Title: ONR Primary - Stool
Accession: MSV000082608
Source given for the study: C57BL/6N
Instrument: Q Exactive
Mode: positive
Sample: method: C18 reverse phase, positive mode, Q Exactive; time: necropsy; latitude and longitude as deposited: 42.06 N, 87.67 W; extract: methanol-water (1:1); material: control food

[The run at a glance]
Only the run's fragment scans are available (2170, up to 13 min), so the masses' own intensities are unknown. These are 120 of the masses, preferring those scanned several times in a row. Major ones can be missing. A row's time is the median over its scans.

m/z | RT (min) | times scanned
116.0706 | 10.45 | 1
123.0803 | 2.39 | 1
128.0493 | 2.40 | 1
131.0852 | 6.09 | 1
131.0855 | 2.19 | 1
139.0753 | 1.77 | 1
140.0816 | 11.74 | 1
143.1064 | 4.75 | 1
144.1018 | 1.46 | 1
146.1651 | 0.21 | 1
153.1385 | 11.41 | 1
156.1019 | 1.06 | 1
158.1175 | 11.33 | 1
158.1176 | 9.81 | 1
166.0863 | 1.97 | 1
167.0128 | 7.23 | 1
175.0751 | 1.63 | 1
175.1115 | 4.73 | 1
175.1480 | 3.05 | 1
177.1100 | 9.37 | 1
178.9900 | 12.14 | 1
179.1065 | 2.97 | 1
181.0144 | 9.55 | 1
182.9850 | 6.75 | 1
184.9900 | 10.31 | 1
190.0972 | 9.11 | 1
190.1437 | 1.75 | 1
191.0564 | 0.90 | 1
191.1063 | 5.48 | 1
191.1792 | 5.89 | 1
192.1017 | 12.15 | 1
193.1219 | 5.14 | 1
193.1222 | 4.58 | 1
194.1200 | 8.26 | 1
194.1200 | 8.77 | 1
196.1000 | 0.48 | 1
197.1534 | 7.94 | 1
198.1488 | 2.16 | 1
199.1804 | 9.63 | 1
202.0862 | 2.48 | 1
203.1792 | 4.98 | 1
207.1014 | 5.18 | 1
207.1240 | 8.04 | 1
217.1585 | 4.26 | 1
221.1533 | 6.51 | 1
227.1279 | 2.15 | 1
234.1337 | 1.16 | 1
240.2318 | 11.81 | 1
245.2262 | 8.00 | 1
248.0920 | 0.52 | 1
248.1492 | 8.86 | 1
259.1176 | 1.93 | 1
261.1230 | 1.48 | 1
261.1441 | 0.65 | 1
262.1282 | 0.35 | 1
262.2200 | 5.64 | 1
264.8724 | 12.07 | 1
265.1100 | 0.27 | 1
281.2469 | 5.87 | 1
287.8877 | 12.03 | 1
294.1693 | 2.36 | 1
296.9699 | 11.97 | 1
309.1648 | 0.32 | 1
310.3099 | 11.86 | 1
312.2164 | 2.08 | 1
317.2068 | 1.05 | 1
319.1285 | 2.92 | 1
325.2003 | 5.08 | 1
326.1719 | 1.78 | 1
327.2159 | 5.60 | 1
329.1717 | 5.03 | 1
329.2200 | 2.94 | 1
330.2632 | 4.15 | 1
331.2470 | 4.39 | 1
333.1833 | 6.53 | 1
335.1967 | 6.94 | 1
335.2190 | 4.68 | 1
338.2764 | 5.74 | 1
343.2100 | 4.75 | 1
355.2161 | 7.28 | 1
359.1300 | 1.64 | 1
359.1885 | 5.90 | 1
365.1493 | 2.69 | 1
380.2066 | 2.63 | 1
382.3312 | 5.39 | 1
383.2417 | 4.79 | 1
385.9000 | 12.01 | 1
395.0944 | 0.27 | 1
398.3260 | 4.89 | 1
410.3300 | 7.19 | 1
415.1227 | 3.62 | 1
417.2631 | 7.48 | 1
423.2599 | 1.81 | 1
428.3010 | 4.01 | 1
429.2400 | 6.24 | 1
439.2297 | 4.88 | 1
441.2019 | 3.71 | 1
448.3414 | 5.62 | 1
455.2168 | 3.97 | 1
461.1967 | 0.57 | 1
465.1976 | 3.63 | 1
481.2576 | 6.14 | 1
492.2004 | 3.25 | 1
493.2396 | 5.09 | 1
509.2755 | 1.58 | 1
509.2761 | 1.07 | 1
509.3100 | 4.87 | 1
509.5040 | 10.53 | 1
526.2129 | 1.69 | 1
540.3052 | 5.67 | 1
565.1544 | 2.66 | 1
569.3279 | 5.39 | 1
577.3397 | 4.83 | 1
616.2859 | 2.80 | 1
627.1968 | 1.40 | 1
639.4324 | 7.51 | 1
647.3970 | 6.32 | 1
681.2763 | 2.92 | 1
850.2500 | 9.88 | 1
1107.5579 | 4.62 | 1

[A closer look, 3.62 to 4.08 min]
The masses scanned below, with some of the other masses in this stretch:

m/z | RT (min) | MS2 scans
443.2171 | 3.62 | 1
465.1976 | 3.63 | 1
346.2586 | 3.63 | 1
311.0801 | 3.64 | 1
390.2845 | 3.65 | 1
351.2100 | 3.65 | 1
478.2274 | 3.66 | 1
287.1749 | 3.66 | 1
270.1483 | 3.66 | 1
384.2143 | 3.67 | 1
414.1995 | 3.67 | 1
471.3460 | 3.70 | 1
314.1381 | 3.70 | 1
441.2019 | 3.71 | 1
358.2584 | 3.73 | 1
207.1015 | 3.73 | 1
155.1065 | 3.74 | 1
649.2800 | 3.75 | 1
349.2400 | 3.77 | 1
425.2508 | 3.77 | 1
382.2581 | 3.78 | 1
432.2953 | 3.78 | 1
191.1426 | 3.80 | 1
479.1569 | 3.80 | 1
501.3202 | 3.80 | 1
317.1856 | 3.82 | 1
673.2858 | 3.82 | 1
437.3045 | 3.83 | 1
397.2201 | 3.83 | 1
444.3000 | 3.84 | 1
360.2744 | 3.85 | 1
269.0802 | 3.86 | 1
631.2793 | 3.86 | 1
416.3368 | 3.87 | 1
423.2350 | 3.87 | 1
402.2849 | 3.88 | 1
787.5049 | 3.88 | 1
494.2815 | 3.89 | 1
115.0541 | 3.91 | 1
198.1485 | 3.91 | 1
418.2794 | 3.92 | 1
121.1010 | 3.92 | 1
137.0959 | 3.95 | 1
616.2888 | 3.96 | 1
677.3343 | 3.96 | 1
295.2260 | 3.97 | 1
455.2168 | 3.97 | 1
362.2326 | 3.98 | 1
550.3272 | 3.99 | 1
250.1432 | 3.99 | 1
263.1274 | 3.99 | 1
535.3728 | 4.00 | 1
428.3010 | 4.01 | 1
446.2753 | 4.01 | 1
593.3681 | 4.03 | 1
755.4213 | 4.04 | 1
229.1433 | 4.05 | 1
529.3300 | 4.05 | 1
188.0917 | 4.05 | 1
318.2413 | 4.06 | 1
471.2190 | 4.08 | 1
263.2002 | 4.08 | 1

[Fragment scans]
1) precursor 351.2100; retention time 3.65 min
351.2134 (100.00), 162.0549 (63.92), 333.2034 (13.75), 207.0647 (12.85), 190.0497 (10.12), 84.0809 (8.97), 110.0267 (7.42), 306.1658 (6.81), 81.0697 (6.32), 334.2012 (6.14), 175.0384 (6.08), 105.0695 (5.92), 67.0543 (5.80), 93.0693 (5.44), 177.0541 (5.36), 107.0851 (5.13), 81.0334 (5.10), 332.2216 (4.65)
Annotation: By mass alone: 107.0851 C8H11+, 105.0695 C8H9+, 93.0693 C7H9+, 84.0809 C5H10N+, 81.0697 C6H9+, 81.0334 C5H5O+, 67.0543 C5H7+. Candidate ion formulas, none certain: C19H31N2O2S+ 0.08. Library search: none.

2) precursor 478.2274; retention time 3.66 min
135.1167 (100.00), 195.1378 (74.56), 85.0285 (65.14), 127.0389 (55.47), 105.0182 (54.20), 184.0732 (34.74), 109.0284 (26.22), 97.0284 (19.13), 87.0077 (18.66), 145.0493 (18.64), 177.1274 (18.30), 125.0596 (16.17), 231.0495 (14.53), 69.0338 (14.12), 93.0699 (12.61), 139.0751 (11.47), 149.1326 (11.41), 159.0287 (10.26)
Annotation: Precursor ion composition C21H36NO11+; no structure assigned.
Annotated peaks:
  231.0495 C9H11O7+
  195.1378 C12H19O2+
  177.1274 C12H17O+
  159.0287 C6H7O5+
  149.1326 C11H17+
  145.0493 C6H9O4+
  139.0751 C8H11O2+
  135.1167 C10H15+
  127.0389 C6H7O3+
  125.0596 C7H9O2+
  109.0284 C6H5O2+
  105.0182 C3H5O4+
  97.0284 C5H5O2+
  93.0699 C7H9+
  87.0077 C3H3O3+
  85.0285 C4H5O2+
  69.0338 C4H5O+

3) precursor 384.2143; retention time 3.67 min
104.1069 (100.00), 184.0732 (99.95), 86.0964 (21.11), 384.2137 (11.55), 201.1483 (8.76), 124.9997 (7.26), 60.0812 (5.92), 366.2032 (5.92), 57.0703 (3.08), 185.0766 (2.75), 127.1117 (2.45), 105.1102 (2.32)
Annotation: A weak lead: LPC 8:0, C16H34NO7P, [M+H]+.
Annotated peaks:
  384.2137 precursor
  366.2032 C16H33NO6P+ loss of H2O
  201.1483 C11H21O3+ loss of C5H14NO4P
  184.0732 C5H15NO4P+
  124.9997 C2H6O4P+
  104.1069 C5H14NO+
  86.0964 C5H12N+
  60.0812 C3H10N+

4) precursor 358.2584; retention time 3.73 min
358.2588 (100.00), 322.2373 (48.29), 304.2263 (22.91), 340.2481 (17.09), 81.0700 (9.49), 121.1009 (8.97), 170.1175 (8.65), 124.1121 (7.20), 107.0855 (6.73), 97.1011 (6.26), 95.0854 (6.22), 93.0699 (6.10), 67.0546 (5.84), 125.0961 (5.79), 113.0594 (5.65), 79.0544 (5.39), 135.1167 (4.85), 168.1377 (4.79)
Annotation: Likely formula C19H35NO5 ([M+H]+, ion C19H36NO5+).
Annotated peaks:
  358.2588 precursor
  340.2481 C19H34NO4+ loss of H2O
  322.2373 C19H32NO3+ loss of 2 H2O
  304.2263 C19H30NO2+ loss of 3 H2O
  170.1175 C9H16NO2+ loss of C10H20O3
  168.1377 C10H18NO+ loss of C9H18O4
  135.1167 C10H15+
  125.0961 C8H13O+
  124.1121 C8H14N+
  121.1009 C9H13+
  113.0594 C6H9O2+
  107.0855 C8H11+
  97.1011 C7H13+
  95.0854 C7H11+
  93.0699 C7H9+
  81.0700 C6H9+
  79.0544 C6H7+
  67.0546 C5H7+

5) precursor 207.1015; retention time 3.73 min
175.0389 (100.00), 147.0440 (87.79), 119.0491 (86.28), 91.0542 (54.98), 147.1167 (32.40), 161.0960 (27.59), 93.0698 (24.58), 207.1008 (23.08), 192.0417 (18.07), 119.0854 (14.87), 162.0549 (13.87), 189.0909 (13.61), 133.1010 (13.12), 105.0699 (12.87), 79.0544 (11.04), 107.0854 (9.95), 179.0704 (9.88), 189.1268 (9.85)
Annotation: The ion is C12H15O3+.
Annotated peaks:
  207.1008 precursor
  189.0909 C12H13O2+ loss of H2O
  179.0704 C10H11O3+ loss of C2H4
  161.0960 C11H13O+ loss of CH2O2
  147.0440 C9H7O2+ loss of C3H8O
  133.1010 C10H13+ loss of C2H2O3
  119.0854 C9H11+ loss of C3H4O3
  119.0491 C8H7O+ loss of C4H8O2
  107.0854 C8H11+ loss of C4H4O3
  105.0699 C8H9+ loss of C4H6O3
  93.0698 C7H9+ loss of C5H6O3
  91.0542 C7H7+ loss of C5H8O3
  79.0544 C6H7+ loss of C6H8O3

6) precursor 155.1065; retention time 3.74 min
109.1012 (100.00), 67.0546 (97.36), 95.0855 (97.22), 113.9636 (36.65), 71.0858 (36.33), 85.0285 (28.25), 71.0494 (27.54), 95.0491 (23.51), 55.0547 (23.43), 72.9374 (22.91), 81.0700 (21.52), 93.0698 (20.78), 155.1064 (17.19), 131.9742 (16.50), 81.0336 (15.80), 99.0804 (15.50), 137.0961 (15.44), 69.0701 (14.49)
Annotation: The ion is C9H15O2+.
Annotated peaks:
  155.1064 precursor
  137.0961 C9H13O+ loss of H2O
  109.1012 C8H13+ loss of CH2O2
  99.0804 C6H11O+ loss of C3H4O
  95.0855 C7H11+ loss of C2H4O2
  95.0491 C6H7O+ loss of C3H8O
  93.0698 C7H9+ loss of C2H6O2
  85.0285 C4H5O2+ loss of C5H10
  81.0700 C6H9+ loss of C3H6O2
  81.0336 C5H5O+ loss of C4H10O
  71.0858 C5H11+ loss of C4H4O2
  71.0494 C4H7O+ loss of C5H8O
  69.0701 C5H9+ loss of C4H6O2
  67.0546 C5H7+ loss of C4H8O2
  55.0547 C4H7+ loss of C5H8O2
Candidates, with the chance of each:
  5-pentyl-3H-furan-2-one, CCCCCC1=CCC(=O)O1 as [M+H]+: 0.10
  4-oxononanoic acid, CCCCCC(=O)CCC(=O)O as [M+H-H2O]+: 0.06
  other: 0.84

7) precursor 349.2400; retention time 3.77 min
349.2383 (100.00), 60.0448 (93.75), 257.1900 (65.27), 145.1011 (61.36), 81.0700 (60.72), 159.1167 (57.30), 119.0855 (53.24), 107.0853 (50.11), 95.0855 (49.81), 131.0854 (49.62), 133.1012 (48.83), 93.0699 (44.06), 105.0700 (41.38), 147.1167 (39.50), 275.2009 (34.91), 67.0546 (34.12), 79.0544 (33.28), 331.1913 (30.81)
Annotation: By mass alone: 159.1167 C12H15+, 147.1167 C11H15+, 145.1011 C11H13+, 133.1012 C10H13+, 131.0854 C10H11+, 119.0855 C9H11+, 107.0853 C8H11+, 105.0700 C8H9+, 95.0855 C7H11+, 93.0699 C7H9+, 81.0700 C6H9+, 79.0544 C6H7+, 67.0546 C5H7+, 60.0448 C2H6NO+. Formula: undetermined. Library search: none.

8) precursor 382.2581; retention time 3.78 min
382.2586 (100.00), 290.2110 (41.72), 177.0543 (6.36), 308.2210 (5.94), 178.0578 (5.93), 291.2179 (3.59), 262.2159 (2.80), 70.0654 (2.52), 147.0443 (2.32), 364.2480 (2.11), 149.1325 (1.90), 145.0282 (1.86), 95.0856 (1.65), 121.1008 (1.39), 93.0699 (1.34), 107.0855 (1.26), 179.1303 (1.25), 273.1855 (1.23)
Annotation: Tentative composition C21H36NO5+.
Annotated peaks:
  382.2586 precursor
  364.2480 C21H34NO4+ loss of H2O
  308.2210 C18H30NO3+ loss of C3H6O2
  290.2110 C18H28NO2+ loss of C3H8O3
  262.2159 C17H28NO+ loss of C4H8O4
  177.0543 C10H9O3+
  149.1325 C11H17+
  147.0443 C9H7O2+
  145.0282 C9H5O2+
  70.0654 C4H8N+

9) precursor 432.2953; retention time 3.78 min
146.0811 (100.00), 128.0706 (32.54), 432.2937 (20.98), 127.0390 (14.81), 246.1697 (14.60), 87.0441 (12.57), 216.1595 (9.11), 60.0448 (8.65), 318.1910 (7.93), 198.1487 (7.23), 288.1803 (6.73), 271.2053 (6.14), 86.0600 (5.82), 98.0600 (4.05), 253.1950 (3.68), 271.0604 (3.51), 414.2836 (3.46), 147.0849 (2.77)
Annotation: Tentative composition C22H42NO7+.
Annotated peaks:
  432.2937 precursor
  318.1910 C15H28NO6+ loss of C7H14O
  288.1803 C14H26NO5+ loss of C8H16O2
  271.2053 C19H27O+
  246.1697 C12H24NO4+ loss of C10H18O3
  216.1595 C11H22NO3+
  198.1487 C11H20NO2+
  146.0811 C6H12NO3+
  128.0706 C6H10NO2+
  127.0390 C6H7O3+
  98.0600 C5H8NO+
  87.0441 C4H7O2+
  86.0600 C4H8NO+
  60.0448 C2H6NO+

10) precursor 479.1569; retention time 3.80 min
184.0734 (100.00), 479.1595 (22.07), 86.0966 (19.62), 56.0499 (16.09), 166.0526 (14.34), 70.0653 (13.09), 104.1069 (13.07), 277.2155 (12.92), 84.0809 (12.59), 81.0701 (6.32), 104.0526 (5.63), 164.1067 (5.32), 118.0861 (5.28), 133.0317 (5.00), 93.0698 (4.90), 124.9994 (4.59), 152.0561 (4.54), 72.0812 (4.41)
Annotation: By mass alone: 164.1067 C10H14NO+, 118.0861 C5H12NO2+, 104.1069 C5H14NO+, 86.0966 C5H12N+, 84.0809 C5H10N+, 81.0701 C6H9+, 70.0653 C4H8N+, 56.0499 C3H6N+. Formula: undetermined. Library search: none.

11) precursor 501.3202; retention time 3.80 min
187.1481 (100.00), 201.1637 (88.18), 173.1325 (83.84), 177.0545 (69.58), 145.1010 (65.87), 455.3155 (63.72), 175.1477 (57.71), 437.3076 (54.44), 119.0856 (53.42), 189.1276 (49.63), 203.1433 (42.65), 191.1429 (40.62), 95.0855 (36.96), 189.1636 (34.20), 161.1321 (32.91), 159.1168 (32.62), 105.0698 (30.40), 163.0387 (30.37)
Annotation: Formula only (level 4): ion C30H45O6+; adduct uncertain.
Annotated peaks:
  455.3155 C29H43O4+ loss of CH2O2
  203.1433 C14H19O+
  201.1637 C15H21+
  191.1429 C13H19O+
  189.1636 C14H21+
  189.1276 C13H17O+
  187.1481 C14H19+
  177.0545 C10H9O3+
  175.1477 C13H19+
  173.1325 C13H17+
  163.0387 C9H7O3+
  161.1321 C12H17+
  159.1168 C12H15+
  145.1010 C11H13+
  119.0856 C9H11+
  105.0698 C8H9+
  95.0855 C7H11+

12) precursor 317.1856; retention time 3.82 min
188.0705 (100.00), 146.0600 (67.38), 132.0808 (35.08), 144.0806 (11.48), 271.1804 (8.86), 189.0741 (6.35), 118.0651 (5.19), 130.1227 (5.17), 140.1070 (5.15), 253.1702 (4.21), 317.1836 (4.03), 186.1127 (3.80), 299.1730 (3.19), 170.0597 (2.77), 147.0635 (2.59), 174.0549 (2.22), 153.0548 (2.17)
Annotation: Likely formula C18H24N2O3 ([M+H]+, ion C18H25N2O3+).
Annotated peaks:
  317.1836 precursor
  271.1804 C17H23N2O+ loss of CH2O2
  253.1702 C17H21N2+ loss of CH2O2 + H2O
  188.0705 C11H10NO2+ loss of C7H15NO
  146.0600 C9H8NO+ loss of C9H17NO2
  144.0806 C10H10N+ loss of C8H15NO3
  140.1070 C8H14NO+ loss of C10H11NO2
  132.0808 C9H10N+ loss of C9H15NO3
  130.1227 C7H16NO+ loss of C11H9NO2
  118.0651 C8H8N+ loss of C10H17NO3

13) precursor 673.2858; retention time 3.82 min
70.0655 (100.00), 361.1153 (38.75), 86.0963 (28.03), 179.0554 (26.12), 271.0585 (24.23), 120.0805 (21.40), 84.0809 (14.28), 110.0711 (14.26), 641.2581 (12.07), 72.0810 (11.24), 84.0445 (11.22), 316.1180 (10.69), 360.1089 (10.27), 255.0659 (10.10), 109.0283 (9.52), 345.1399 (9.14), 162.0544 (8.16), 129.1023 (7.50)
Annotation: By mass alone: 129.1023 C6H13N2O+, 120.0805 C8H10N+, 110.0711 C5H8N3+, 109.0283 C6H5O2+, 86.0963 C5H12N+, 84.0809 C5H10N+, 84.0445 C4H6NO+, 72.0810 C4H10N+, 70.0655 C4H8N+. Often a marker: 120.0805 (phenylalanine immonium), 86.0963 (leucine or isoleucine immonium), 70.0655 (proline immonium); isomers are possible. Formula: undetermined. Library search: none.

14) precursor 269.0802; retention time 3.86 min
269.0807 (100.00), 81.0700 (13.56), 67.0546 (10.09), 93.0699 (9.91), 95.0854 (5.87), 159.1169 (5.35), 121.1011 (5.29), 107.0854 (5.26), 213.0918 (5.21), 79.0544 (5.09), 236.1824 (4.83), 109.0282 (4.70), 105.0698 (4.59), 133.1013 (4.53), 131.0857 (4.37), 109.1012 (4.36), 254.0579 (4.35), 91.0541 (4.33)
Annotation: The ion is best explained as C16H13O4+.
Annotated peaks:
  269.0807 precursor
  254.0579 C15H10O4+•
  213.0918 C14H13O2+ loss of C2O2
  109.0282 C6H5O2+ loss of C10H8O2
  105.0698 C8H9+ loss of C8H4O4
  91.0541 C7H7+ loss of C9H6O4
  79.0544 C6H7+ loss of C10H6O4
  67.0546 C5H7+

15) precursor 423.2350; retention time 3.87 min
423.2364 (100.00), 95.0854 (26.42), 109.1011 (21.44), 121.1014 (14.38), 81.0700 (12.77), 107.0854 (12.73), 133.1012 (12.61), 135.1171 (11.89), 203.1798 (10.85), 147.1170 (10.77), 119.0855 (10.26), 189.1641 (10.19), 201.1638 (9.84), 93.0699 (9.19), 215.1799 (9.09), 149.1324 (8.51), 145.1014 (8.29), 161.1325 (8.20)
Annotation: By mass alone: 161.1325 C12H17+, 149.1324 C11H17+, 147.1170 C11H15+, 145.1014 C11H13+, 135.1171 C10H15+, 133.1012 C10H13+, 121.1014 C9H13+, 119.0855 C9H11+, 109.1011 C8H13+, 107.0854 C8H11+, 95.0854 C7H11+, 93.0699 C7H9+, 81.0700 C6H9+. Formula: undetermined. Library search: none.

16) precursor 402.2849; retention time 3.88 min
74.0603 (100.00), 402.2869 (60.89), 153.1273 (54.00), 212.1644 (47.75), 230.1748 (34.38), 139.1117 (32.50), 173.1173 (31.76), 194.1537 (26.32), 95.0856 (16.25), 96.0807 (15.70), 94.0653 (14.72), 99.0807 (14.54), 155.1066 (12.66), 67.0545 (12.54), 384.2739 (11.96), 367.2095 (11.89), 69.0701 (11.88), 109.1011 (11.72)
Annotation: Tentative composition C21H40NO6+.
Annotated peaks:
  402.2869 precursor
  384.2739 C21H38NO5+ loss of H2O
  230.1748 C12H24NO3+ loss of C9H16O3
  212.1644 C12H22NO2+ loss of C9H18O4
  194.1537 C12H20NO+
  173.1173 C9H17O3+
  155.1066 C9H15O2+
  153.1273 C10H17O+
  139.1117 C9H15O+
  109.1011 C8H13+
  99.0807 C6H11O+
  96.0807 C6H10N+
  95.0856 C7H11+
  94.0653 C6H8N+
  74.0603 C3H8NO+
  69.0701 C5H9+
  67.0545 C5H7+

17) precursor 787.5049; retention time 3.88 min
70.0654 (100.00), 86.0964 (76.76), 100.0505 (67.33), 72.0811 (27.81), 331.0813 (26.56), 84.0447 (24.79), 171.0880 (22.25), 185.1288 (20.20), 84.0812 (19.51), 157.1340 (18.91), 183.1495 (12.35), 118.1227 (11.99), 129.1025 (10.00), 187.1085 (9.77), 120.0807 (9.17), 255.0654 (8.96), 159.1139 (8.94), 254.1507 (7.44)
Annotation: By mass alone: 157.1340 C8H17N2O+, 129.1025 C6H13N2O+, 120.0807 C8H10N+, 118.1227 C6H16NO+, 100.0505 C3H6N3O+, 86.0964 C5H12N+, 84.0812 C5H10N+, 84.0447 C4H6NO+, 72.0811 C4H10N+, 70.0654 C4H8N+. Often a marker: 86.0964 (leucine or isoleucine immonium), 84.0812 (lysine or pipecolate immonium), 84.0447 (glutamate or glutamine fragment); isomers are possible. Formula: undetermined. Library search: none.

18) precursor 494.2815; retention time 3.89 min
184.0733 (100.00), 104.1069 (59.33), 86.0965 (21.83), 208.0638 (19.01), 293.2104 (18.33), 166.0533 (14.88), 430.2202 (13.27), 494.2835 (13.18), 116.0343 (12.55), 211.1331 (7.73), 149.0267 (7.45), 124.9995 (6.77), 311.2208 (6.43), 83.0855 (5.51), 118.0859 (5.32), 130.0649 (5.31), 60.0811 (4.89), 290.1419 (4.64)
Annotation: By mass alone: 130.0649 C9H8N+, 118.0859 C5H12NO2+, 116.0343 C4H6NO3+, 104.1069 C5H14NO+, 86.0965 C5H12N+, 83.0855 C6H11+. Often a marker: 104.1069 (choline); isomers are possible. Formula: undetermined. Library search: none.

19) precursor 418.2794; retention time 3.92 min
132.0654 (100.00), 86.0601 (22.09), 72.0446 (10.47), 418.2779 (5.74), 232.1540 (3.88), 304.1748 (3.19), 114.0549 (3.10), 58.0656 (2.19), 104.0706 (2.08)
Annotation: Tentative composition C21H40NO7+. This scan alone may not settle the call.
Annotated peaks:
  418.2779 precursor
  132.0654 C5H10NO3+
  86.0601 C4H8NO+
  72.0446 C3H6NO+

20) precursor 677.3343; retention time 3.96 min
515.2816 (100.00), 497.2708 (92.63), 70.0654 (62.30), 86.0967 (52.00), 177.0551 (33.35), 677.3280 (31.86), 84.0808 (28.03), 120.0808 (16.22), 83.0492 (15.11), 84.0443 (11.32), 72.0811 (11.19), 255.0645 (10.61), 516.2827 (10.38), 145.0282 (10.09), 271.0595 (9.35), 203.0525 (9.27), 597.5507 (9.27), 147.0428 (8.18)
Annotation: Neutral losses: C6H10O5 to 515.2816, C6H12O6 to 497.2708. By mass alone: 120.0808 C8H10N+, 86.0967 C5H12N+, 84.0808 C5H10N+, 84.0443 C4H6NO+, 83.0492 C5H7O+, 72.0811 C4H10N+, 70.0654 C4H8N+. Often a marker: 120.0808 (phenylalanine immonium), 84.0808 (lysine or pipecolate immonium), 70.0654 (proline immonium); isomers are possible. Formula: undetermined. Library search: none.

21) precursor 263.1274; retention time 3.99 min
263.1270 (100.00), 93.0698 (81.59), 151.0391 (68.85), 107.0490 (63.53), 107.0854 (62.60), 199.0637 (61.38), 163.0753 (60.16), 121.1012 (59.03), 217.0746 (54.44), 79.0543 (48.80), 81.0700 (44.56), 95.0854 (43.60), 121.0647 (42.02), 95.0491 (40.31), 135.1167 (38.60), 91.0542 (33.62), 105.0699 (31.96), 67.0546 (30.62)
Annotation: By mass alone: 135.1167 C10H15+, 121.1012 C9H13+, 121.0647 C8H9O+, 107.0854 C8H11+, 107.0490 C7H7O+, 105.0699 C8H9+, 95.0854 C7H11+, 95.0491 C6H7O+, 93.0698 C7H9+, 91.0542 C7H7+, 81.0700 C6H9+, 79.0543 C6H7+, 67.0546 C5H7+. Often a marker: 91.0542 (benzyl or tropylium); isomers are possible. Formula: undetermined. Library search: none.

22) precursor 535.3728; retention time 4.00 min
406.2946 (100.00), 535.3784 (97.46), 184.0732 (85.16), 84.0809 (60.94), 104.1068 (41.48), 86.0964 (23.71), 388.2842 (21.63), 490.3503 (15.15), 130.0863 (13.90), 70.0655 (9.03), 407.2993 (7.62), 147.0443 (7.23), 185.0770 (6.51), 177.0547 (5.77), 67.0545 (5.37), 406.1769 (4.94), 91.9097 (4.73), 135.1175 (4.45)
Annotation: Neutral losses: CH3NO to 490.3503. By mass alone: 130.0863 C6H12NO2+, 104.1068 C5H14NO+, 86.0964 C5H12N+, 84.0809 C5H10N+, 70.0655 C4H8N+, 67.0545 C5H7+. Often a marker: 104.1068 (choline), 84.0809 (lysine or pipecolate immonium); isomers are possible. Formula: undetermined. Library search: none.

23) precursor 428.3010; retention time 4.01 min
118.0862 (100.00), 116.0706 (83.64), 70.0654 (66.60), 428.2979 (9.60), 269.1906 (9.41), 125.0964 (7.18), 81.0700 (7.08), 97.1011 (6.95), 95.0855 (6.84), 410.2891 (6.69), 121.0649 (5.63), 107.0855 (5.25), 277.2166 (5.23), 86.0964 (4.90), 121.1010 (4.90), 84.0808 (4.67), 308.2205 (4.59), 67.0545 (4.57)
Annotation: Tentative composition C23H42NO6+. This scan alone may not settle the call.
Annotated peaks:
  428.2979 precursor
  410.2891 C23H40NO5+ loss of H2O
  277.2166 C18H29O2+ loss of C5H13NO4
  125.0964 C8H13O+
  121.1010 C9H13+
  121.0649 C8H9O+
  118.0862 C5H12NO2+
  116.0706 C5H10NO2+
  107.0855 C8H11+
  97.1011 C7H13+
  95.0855 C7H11+
  86.0964 C5H12N+
  84.0808 C5H10N+
  81.0700 C6H9+
  70.0654 C4H8N+
  67.0545 C5H7+

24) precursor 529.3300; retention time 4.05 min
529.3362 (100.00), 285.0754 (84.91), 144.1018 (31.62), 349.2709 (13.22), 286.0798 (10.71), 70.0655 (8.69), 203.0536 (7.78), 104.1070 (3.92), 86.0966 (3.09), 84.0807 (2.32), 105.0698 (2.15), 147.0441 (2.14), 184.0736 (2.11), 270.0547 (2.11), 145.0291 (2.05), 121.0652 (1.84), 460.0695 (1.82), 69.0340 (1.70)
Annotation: By mass alone: 144.1018 C7H14NO2+, 70.0655 C4H8N+. Formula: undetermined. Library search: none.

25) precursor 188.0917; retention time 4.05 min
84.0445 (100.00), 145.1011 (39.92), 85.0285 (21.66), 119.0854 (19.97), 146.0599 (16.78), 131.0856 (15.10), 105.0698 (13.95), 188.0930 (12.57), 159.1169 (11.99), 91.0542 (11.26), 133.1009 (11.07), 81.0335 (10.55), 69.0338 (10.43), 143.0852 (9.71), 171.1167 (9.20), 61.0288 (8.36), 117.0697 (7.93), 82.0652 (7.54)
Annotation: Tentative composition C8H14NO4+.
Annotated peaks:
  188.0930 precursor
  91.0542 C7H7+
  85.0285 C4H5O2+ loss of C4H9NO2
  84.0445 C4H6NO+ loss of C4H8O3
  82.0652 C5H8N+ loss of C3H6O4
  81.0335 C5H5O+ loss of C3H9NO3
  69.0338 C4H5O+ loss of C4H9NO3
  61.0288 C2H5O2+ loss of C6H9NO2
Candidates for C8H15NO5 [M+H-H2O]+, with the chance of each:
  2-(Acetylamino)-2,6-Dideoxy-Alpha-Galactopyranose, CC(=O)NC1C(O)OC(C)C(O)C1O: 0.14
  other: 0.86

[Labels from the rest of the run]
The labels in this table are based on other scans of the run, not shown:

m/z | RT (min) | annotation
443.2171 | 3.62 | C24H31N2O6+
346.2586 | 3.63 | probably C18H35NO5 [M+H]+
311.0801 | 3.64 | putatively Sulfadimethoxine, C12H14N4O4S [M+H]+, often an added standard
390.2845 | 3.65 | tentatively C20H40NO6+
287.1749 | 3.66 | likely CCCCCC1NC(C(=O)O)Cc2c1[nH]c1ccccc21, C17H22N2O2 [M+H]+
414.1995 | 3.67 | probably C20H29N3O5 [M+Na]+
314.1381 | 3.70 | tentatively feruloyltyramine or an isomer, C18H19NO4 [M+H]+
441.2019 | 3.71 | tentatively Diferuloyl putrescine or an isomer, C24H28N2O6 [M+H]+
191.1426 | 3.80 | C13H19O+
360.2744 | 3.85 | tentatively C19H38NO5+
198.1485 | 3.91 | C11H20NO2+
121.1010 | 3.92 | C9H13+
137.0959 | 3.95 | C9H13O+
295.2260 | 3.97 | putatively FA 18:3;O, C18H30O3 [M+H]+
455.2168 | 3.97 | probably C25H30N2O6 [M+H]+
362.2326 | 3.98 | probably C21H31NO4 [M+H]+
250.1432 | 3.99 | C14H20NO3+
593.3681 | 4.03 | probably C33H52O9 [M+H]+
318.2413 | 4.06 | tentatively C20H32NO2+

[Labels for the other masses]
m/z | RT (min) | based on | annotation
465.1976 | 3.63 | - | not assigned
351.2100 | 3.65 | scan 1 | not assigned
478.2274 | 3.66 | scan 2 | C21H36NO11+
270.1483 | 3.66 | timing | probably [M+H-NH3]+ of the molecule that gives 287.1749 (likely CCCCCC1NC(C(=O)O)Cc2c1[nH]c1ccccc21)
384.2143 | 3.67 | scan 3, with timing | tentatively LPC 8:0, C16H34NO7P [M+H]+, though it may just be [M+K]+ of the molecule that gives 346.2586 (C18H35NO5)
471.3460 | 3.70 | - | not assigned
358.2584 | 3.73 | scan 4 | probably C19H35NO5 [M+H]+
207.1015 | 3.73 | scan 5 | C12H15O3+
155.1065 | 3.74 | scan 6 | C9H15O2+
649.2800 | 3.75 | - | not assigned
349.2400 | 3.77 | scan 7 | not assigned
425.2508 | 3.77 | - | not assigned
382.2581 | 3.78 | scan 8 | tentatively C21H36NO5+
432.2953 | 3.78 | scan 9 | tentatively C22H42NO7+
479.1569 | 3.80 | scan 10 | not assigned
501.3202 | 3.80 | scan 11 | C30H45O6+
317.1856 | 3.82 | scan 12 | probably C18H24N2O3 [M+H]+
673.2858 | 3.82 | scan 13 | not assigned
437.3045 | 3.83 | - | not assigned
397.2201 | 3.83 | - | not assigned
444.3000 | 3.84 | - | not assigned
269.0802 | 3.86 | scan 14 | C16H13O4+
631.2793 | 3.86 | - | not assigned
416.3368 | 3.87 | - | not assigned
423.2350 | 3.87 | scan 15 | not assigned
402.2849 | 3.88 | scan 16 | tentatively C21H40NO6+
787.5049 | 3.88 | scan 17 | not assigned
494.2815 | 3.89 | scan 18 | not assigned
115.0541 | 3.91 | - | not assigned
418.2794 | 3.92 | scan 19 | tentatively C21H40NO7+
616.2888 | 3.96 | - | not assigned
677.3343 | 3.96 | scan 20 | not assigned
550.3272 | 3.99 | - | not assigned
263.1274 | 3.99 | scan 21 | not assigned
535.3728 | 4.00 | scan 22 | not assigned
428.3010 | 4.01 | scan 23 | tentatively C23H42NO6+
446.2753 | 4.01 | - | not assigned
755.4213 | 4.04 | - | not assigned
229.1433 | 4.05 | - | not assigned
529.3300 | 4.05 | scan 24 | not assigned
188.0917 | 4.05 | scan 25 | tentatively C8H14NO4+
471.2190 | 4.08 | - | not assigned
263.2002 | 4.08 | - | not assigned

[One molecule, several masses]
- At 3.66 min, 2 masses probably come from one molecule, likely CCCCCC1NC(C(=O)O)Cc2c1[nH]c1ccccc21 (C17H22N2O2): 287.1749 [M+H]+ and 270.1483 [M+H-NH3]+.